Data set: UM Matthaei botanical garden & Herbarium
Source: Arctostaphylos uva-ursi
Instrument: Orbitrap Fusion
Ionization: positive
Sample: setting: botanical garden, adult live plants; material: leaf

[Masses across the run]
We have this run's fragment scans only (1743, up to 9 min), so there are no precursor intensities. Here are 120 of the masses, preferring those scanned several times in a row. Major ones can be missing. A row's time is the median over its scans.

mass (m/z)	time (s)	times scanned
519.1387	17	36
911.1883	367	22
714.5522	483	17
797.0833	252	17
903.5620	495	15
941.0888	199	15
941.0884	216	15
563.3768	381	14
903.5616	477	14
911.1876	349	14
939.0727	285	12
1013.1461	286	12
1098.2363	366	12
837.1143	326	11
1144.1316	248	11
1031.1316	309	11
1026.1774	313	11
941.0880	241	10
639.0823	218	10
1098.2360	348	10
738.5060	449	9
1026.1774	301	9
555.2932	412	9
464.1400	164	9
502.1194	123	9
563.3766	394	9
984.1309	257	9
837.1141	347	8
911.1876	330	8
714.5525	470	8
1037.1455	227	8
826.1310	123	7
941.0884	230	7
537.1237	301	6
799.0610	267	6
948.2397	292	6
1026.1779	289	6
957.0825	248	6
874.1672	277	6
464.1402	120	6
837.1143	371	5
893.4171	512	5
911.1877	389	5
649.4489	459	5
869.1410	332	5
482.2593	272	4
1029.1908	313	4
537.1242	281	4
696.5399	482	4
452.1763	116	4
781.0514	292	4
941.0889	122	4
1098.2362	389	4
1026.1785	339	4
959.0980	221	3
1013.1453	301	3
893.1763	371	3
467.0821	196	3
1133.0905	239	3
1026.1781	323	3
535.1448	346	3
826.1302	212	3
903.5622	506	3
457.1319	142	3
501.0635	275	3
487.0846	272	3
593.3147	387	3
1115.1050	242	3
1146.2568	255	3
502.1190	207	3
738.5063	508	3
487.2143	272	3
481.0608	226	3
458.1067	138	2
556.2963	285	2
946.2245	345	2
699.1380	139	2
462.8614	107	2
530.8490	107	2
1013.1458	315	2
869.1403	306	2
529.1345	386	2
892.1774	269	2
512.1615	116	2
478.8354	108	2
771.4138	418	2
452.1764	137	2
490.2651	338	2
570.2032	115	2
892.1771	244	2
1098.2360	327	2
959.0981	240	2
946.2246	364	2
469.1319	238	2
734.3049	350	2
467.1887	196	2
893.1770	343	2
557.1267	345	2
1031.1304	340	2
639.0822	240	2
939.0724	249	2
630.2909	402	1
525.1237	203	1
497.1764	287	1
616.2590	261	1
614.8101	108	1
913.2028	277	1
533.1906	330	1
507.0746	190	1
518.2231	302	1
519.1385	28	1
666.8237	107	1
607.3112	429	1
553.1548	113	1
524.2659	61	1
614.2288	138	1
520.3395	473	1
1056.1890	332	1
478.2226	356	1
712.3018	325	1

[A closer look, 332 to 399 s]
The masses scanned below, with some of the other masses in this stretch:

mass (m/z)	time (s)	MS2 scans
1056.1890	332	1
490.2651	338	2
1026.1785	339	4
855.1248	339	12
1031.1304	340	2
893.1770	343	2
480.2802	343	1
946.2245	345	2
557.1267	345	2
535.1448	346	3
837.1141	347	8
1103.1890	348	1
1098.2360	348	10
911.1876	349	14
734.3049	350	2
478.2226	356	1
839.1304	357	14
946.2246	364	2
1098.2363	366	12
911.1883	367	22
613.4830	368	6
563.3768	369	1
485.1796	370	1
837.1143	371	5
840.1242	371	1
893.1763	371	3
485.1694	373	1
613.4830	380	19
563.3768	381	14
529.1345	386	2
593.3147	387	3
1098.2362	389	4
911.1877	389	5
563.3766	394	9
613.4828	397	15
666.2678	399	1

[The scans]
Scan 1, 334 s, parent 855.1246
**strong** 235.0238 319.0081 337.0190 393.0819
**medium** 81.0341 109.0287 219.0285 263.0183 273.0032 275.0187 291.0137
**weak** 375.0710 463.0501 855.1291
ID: Fragments with one fitting formula: 109.0287 C6H5O2+, 81.0341 C5H5O+.

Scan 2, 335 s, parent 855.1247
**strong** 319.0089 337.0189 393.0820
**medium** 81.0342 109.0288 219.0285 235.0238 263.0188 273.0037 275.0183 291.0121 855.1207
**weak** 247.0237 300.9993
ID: Fragments with one fitting formula: 109.0288 C6H5O2+, 81.0342 C5H5O+.

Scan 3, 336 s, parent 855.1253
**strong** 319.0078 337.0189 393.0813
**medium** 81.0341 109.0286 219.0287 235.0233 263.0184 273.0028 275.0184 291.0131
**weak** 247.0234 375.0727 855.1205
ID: Fragments with one fitting formula: 109.0286 C6H5O2+, 81.0341 C5H5O+.

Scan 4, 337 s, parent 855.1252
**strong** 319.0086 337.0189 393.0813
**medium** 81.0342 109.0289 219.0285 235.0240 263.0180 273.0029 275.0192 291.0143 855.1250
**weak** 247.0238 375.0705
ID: Fragments with one fitting formula: 109.0289 C6H5O2+, 81.0342 C5H5O+.

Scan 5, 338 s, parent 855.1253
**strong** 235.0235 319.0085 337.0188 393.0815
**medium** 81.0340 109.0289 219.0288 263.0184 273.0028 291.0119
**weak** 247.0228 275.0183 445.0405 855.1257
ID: Fragments with one fitting formula: 109.0289 C6H5O2+, 81.0340 C5H5O+.

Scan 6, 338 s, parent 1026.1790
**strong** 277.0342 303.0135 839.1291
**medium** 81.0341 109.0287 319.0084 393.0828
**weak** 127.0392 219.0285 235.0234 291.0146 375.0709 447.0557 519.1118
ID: Tentative composition C45H40NO27+. Likely class: Tannins.
Annotated peaks:
- 81.0341 C5H5O+
- 109.0287 C6H5O2+
- 219.0285 C11H7O5+
- 235.0234 C11H7O6+
- 277.0342 C13H9O7+
- 291.0146 C13H7O8+
- 375.0709 C18H15O9+
- 393.0828 C18H17O10+
- 447.0557 C20H15O12+
- 519.1118 C24H23O13+
- 839.1291 C38H31O22+

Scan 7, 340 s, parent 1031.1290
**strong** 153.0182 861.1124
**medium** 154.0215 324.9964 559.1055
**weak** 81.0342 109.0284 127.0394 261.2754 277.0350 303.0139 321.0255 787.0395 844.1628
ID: Tentative composition C45H36NaO27+. Likely class: Tannins. Another ion of the same compound would help confirm this.
Annotated peaks:
- 153.0182 C7H5O4+
- 277.0350 C13H9O7+

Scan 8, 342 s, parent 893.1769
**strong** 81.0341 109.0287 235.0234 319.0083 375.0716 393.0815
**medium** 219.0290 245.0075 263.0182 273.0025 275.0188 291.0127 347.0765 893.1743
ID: Tentative composition C42H37O22+.
Annotated peaks:
- 81.0341 C5H5O+
- 109.0287 C6H5O2+
- 219.0290 C11H7O5+
- 235.0234 C11H7O6+
- 263.0182 C12H7O7+
- 275.0188 C13H7O7+
- 291.0127 C13H7O8+
- 347.0765 C17H15O8+
- 375.0716 C18H15O9+
- 393.0815 C18H17O10+
- 893.1743 C42H37O22+ (precursor)

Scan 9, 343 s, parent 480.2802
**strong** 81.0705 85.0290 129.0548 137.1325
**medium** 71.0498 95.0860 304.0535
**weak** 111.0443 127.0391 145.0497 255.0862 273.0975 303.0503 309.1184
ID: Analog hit: Linalyl beta-vicianoside | C=CC(C)(CCC=C(C)C)OC1OC(COC2OCC(O)C(O)C2O)C(O)C(O)C1O | [M+NH4]+ | delta +14.0157 | +CH2. That gives C22H38O10 ([M+NH4]+). Suggests one more CH2 (methylated form or homolog). The formula is firmer than the structure.
Annotated peaks:
- 71.0498 C4H7O+
- 81.0705 C6H9+
- 85.0290 C4H5O2+
- 95.0860 C7H11+
- 111.0443 C6H7O2+
- 129.0548 C6H9O3+
- 137.1325 C10H17+
- 145.0497 C6H9O4+
- 255.0862 C12H15O6+
- 309.1184 C12H21O9+

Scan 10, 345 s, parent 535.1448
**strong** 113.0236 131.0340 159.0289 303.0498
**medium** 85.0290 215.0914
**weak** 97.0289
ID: [M+H]+ of C25H26O13; a weak lead is Parthenosin, CCCCOC(=O)C1OC(Oc2c(-c3ccc(O)c(O)c3)oc3cc(O)cc(O)c3c2=O)C(O)C(O)C1O or something close to it. Likely class: Flavonoids.
Annotated peaks:
- 85.0290 C4H5O2+
- 113.0236 C5H5O3+
- 131.0340 C5H7O4+
- 159.0289 C6H7O5+
- 215.0914 C10H15O5+
- 303.0498 C15H11O7+

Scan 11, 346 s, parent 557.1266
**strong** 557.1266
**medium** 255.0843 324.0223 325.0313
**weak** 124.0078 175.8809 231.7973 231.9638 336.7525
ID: Appears at about the same time as scan 10, and the two masses fit one molecule, C25H26O13, as [M+H]+ there and [M+Na]+ here. [M+Na]+ of C25H26O13; a weak lead is Parthenosin, CCCCOC(=O)C1OC(Oc2c(-c3ccc(O)c(O)c3)oc3cc(O)cc(O)c3c2=O)C(O)C(O)C1O or something close to it. Likely class: Flavonoids. Another ion of the same compound would help confirm this.
Annotated peaks:
- 255.0843 C10H16NaO6+
- 325.0313 C15H10NaO7+
- 557.1266 C25H26NaO13+ (precursor)

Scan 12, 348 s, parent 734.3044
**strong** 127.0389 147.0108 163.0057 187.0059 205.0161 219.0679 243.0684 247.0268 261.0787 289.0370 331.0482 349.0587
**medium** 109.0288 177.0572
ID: Formula candidates: C33H52NO15S+ 0.67. If C33H52NO15S+: peaks explained: 349.0587 C13H17O9S+, 331.0482 C13H15O8S+, 289.0370 C11H13O7S+, 261.0787 C11H17O5S+, 247.0268 C9H11O6S+, 243.0684 C11H15O4S+, 187.0059 C7H7O4S+, 163.0057 C5H7O4S+, 147.0108 C5H7O3S+, 109.0288 C6H5O2+.

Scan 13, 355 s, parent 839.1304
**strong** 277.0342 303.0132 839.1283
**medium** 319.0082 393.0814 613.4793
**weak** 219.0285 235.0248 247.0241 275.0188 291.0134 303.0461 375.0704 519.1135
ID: Ion formula C38H31O22+; adduct and structure open. Likely class: Tannins.
Annotated peaks:
- 219.0285 C11H7O5+
- 235.0248 C11H7O6+
- 247.0241 C12H7O6+
- 275.0188 C13H7O7+
- 277.0342 C13H9O7+
- 291.0134 C13H7O8+
- 375.0704 C18H15O9+
- 393.0814 C18H17O10+
- 519.1135 C24H23O13+
- 839.1283 C38H31O22+ (precursor)

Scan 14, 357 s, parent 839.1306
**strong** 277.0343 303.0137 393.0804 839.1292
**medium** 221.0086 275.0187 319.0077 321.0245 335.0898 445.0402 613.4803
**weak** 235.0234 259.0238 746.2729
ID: Ion formula C38H31O22+; adduct and structure open.
Annotated peaks:
- 235.0234 C11H7O6+
- 259.0238 C13H7O6+
- 275.0187 C13H7O7+
- 277.0343 C13H9O7+
- 321.0245 C14H9O9+
- 393.0804 C18H17O10+
- 445.0402 C20H13O12+
- 839.1292 C38H31O22+ (precursor)

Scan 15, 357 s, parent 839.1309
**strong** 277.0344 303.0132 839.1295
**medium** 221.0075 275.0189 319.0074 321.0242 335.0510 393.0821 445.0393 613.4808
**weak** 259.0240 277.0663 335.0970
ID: Ion formula C38H31O22+; adduct and structure open. Likely class: Tannins.
Annotated peaks:
- 259.0240 C13H7O6+
- 275.0189 C13H7O7+
- 277.0344 C13H9O7+
- 321.0242 C14H9O9+
- 393.0821 C18H17O10+
- 445.0393 C20H13O12+
- 839.1295 C38H31O22+ (precursor)

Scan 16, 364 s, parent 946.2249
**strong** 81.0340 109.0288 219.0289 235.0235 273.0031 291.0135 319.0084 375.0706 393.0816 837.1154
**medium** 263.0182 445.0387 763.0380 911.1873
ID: Tentative composition C42H44NO24+.
Annotated peaks:
- 81.0340 C5H5O+
- 109.0288 C6H5O2+
- 219.0289 C11H7O5+
- 235.0235 C11H7O6+
- 263.0182 C12H7O7+
- 291.0135 C13H7O8+
- 375.0706 C18H15O9+
- 393.0816 C18H17O10+
- 445.0387 C20H13O12+
- 911.1873 C42H39O23+

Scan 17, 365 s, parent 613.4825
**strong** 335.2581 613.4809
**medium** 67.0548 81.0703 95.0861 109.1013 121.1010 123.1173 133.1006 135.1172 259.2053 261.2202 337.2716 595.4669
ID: Ion C39H65O5+, likely [M+H]+ of C39H64O5; structure open. Likely class: Glycerolipids.
Annotated peaks:
- 67.0548 C5H7+
- 81.0703 C6H9+
- 95.0861 C7H11+
- 109.1013 C8H13+
- 121.1010 C9H13+
- 123.1173 C9H15+
- 133.1006 C10H13+
- 135.1172 C10H15+
- 259.2053 C18H27O+
- 261.2202 C18H29O+
- 335.2581 C21H35O3+
- 613.4809 C39H65O5+ (precursor)

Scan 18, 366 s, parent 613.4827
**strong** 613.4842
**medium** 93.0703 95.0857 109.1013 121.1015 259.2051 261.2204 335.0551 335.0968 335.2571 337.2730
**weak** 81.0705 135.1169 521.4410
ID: Ion C39H65O5+, likely [M+H]+ of C39H64O5; structure open. Likely class: Glycerolipids.
Annotated peaks:
- 81.0705 C6H9+
- 93.0703 C7H9+
- 95.0857 C7H11+
- 109.1013 C8H13+
- 121.1015 C9H13+
- 135.1169 C10H15+
- 259.2051 C18H27O+
- 261.2204 C18H29O+
- 335.2571 C21H35O3+
- 337.2730 C21H37O3+
- 613.4842 C39H65O5+ (precursor)

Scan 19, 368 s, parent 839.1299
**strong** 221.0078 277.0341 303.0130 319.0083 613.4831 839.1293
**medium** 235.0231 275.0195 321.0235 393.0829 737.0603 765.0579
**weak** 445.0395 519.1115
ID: Ion formula C38H31O22+; adduct and structure open.
Annotated peaks:
- 235.0231 C11H7O6+
- 275.0195 C13H7O7+
- 277.0341 C13H9O7+
- 321.0235 C14H9O9+
- 393.0829 C18H17O10+
- 445.0395 C20H13O12+
- 519.1115 C24H23O13+
- 737.0603 C33H21O20+
- 765.0579 C34H21O21+
- 839.1293 C38H31O22+ (precursor)

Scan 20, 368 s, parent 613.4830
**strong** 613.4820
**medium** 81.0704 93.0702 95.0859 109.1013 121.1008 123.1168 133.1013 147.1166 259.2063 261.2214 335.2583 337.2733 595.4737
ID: Ion formula C39H65O5+; adduct and structure open. Likely class: Glycerolipids.
Annotated peaks:
- 81.0704 C6H9+
- 93.0702 C7H9+
- 95.0859 C7H11+
- 109.1013 C8H13+
- 121.1008 C9H13+
- 123.1168 C9H15+
- 133.1013 C10H13+
- 147.1166 C11H15+
- 259.2063 C18H27O+
- 261.2214 C18H29O+
- 335.2583 C21H35O3+
- 337.2733 C21H37O3+
- 595.4737 C39H63O4+
- 613.4820 C39H65O5+ (precursor)

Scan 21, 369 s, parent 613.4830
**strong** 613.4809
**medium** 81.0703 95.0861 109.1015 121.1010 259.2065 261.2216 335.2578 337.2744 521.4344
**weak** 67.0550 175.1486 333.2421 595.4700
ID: Ion formula C39H65O5+; adduct and structure open. Likely class: Glycerolipids.
Annotated peaks:
- 67.0550 C5H7+
- 81.0703 C6H9+
- 95.0861 C7H11+
- 109.1015 C8H13+
- 121.1010 C9H13+
- 175.1486 C13H19+
- 259.2065 C18H27O+
- 261.2216 C18H29O+
- 333.2421 C21H33O3+
- 335.2578 C21H35O3+
- 337.2744 C21H37O3+
- 521.4344 C36H57O2+
- 595.4700 C39H63O4+
- 613.4809 C39H65O5+ (precursor)

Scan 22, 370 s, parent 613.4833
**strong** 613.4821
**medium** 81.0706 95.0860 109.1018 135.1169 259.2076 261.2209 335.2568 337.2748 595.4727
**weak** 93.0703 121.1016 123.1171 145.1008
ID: Ion formula C39H65O5+; adduct and structure open.
Annotated peaks:
- 81.0706 C6H9+
- 93.0703 C7H9+
- 95.0860 C7H11+
- 109.1018 C8H13+
- 121.1016 C9H13+
- 123.1171 C9H15+
- 135.1169 C10H15+
- 145.1008 C11H13+
- 261.2209 C18H29O+
- 335.2568 C21H35O3+
- 337.2748 C21H37O3+
- 595.4727 C39H63O4+
- 613.4821 C39H65O5+ (precursor)

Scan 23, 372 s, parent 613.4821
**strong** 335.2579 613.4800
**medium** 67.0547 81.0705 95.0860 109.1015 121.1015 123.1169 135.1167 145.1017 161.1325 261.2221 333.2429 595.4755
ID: Ion C39H65O5+, likely [M+H]+ of C39H64O5; structure open. Likely class: Glycerolipids.
Annotated peaks:
- 67.0547 C5H7+
- 81.0705 C6H9+
- 95.0860 C7H11+
- 109.1015 C8H13+
- 121.1015 C9H13+
- 123.1169 C9H15+
- 135.1167 C10H15+
- 145.1017 C11H13+
- 161.1325 C12H17+
- 261.2221 C18H29O+
- 333.2429 C21H33O3+
- 335.2579 C21H35O3+
- 595.4755 C39H63O4+
- 613.4800 C39H65O5+ (precursor)

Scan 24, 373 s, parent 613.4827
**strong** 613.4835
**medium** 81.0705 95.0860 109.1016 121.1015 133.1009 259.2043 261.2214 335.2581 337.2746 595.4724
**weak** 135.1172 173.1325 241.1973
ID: Ion C39H65O5+, likely [M+H]+ of C39H64O5; structure open. Likely class: Glycerolipids.
Annotated peaks:
- 81.0705 C6H9+
- 95.0860 C7H11+
- 109.1016 C8H13+
- 121.1015 C9H13+
- 133.1009 C10H13+
- 135.1172 C10H15+
- 173.1325 C13H17+
- 261.2214 C18H29O+
- 335.2581 C21H35O3+
- 337.2746 C21H37O3+
- 595.4724 C39H63O4+
- 613.4835 C39H65O5+ (precursor)

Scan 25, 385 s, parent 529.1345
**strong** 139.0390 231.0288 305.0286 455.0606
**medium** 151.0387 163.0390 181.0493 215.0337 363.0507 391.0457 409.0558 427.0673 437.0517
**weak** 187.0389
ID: Tentative composition C26H25O12+.
Annotated peaks:
- 139.0390 C7H7O3+
- 151.0387 C8H7O3+
- 163.0390 C9H7O3+
- 181.0493 C9H9O4+
- 187.0389 C11H7O3+
- 215.0337 C12H7O4+
- 231.0288 C12H7O5+
- 305.0286 C14H9O8+
- 363.0507 C20H11O7+
- 409.0558 C21H13O9+
- 427.0673 C21H15O10+
- 455.0606 C22H15O11+

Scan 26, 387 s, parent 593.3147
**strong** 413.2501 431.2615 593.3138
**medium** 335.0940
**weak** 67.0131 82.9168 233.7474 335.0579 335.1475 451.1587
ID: Losses from the precursor: C6H10O5 to 431.2615, C6H12O6 to 413.2501.

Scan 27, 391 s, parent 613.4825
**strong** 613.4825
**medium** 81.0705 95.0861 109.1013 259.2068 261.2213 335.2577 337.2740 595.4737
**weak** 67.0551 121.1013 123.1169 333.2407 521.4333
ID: Ion C39H65O5+, likely [M+H]+ of C39H64O5; structure open.
Annotated peaks:
- 67.0551 C5H7+
- 81.0705 C6H9+
- 95.0861 C7H11+
- 109.1013 C8H13+
- 121.1013 C9H13+
- 123.1169 C9H15+
- 259.2068 C18H27O+
- 261.2213 C18H29O+
- 335.2577 C21H35O3+
- 337.2740 C21H37O3+
- 521.4333 C36H57O2+
- 595.4737 C39H63O4+
- 613.4825 C39H65O5+ (precursor)

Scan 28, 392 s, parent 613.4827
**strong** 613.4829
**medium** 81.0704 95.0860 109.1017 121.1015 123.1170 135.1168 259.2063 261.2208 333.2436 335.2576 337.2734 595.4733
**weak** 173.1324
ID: Ion C39H65O5+, likely [M+H]+ of C39H64O5; structure open. Likely class: Glycerolipids.
Annotated peaks:
- 81.0704 C6H9+
- 95.0860 C7H11+
- 109.1017 C8H13+
- 121.1015 C9H13+
- 123.1170 C9H15+
- 135.1168 C10H15+
- 173.1324 C13H17+
- 259.2063 C18H27O+
- 261.2208 C18H29O+
- 333.2436 C21H33O3+
- 335.2576 C21H35O3+
- 337.2734 C21H37O3+
- 595.4733 C39H63O4+
- 613.4829 C39H65O5+ (precursor)

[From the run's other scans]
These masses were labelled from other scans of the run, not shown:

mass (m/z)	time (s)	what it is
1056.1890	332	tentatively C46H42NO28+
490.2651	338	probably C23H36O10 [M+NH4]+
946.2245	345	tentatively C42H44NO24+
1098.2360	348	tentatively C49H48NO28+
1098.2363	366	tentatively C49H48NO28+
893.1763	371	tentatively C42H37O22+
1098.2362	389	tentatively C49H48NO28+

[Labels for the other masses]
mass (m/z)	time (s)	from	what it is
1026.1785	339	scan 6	tentatively C45H40NO27+
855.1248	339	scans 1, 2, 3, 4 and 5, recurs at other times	unlabelled (perhaps background, or a peak's tail)
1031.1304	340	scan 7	tentatively C45H36NaO27+
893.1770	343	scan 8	tentatively C42H37O22+
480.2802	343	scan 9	probably C22H38O10 [M+NH4]+
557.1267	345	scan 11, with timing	probably [M+Na]+ of the molecule that gives 535.1448 (tentatively Parthenosin or an isomer)
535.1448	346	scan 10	tentatively Parthenosin or an isomer, C25H26O13 [M+H]+
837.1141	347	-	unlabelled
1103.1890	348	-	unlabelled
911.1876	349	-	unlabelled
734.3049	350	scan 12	unlabelled
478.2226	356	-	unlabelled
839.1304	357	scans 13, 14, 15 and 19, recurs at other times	C38H31O22+ (perhaps background, or a peak's tail)
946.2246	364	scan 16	tentatively C42H44NO24+
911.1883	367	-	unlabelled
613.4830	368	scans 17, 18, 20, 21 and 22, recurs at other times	probably C39H64O5 [M+H]+ (perhaps background, or a peak's tail)
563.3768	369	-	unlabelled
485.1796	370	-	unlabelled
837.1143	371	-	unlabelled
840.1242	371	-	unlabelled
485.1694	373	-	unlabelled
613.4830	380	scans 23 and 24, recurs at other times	probably C39H64O5 [M+H]+ (perhaps background, or a peak's tail)
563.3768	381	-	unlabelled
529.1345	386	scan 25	tentatively C26H25O12+
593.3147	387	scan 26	unlabelled
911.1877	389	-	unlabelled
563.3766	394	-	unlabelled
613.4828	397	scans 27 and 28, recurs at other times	probably C39H64O5 [M+H]+ (perhaps background, or a peak's tail)
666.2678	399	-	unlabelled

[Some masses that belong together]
- At 346 s, 2 masses probably come from one molecule, tentatively Parthenosin or an isomer (C25H26O13): 535.1448 [M+H]+ and 557.1267 [M+Na]+.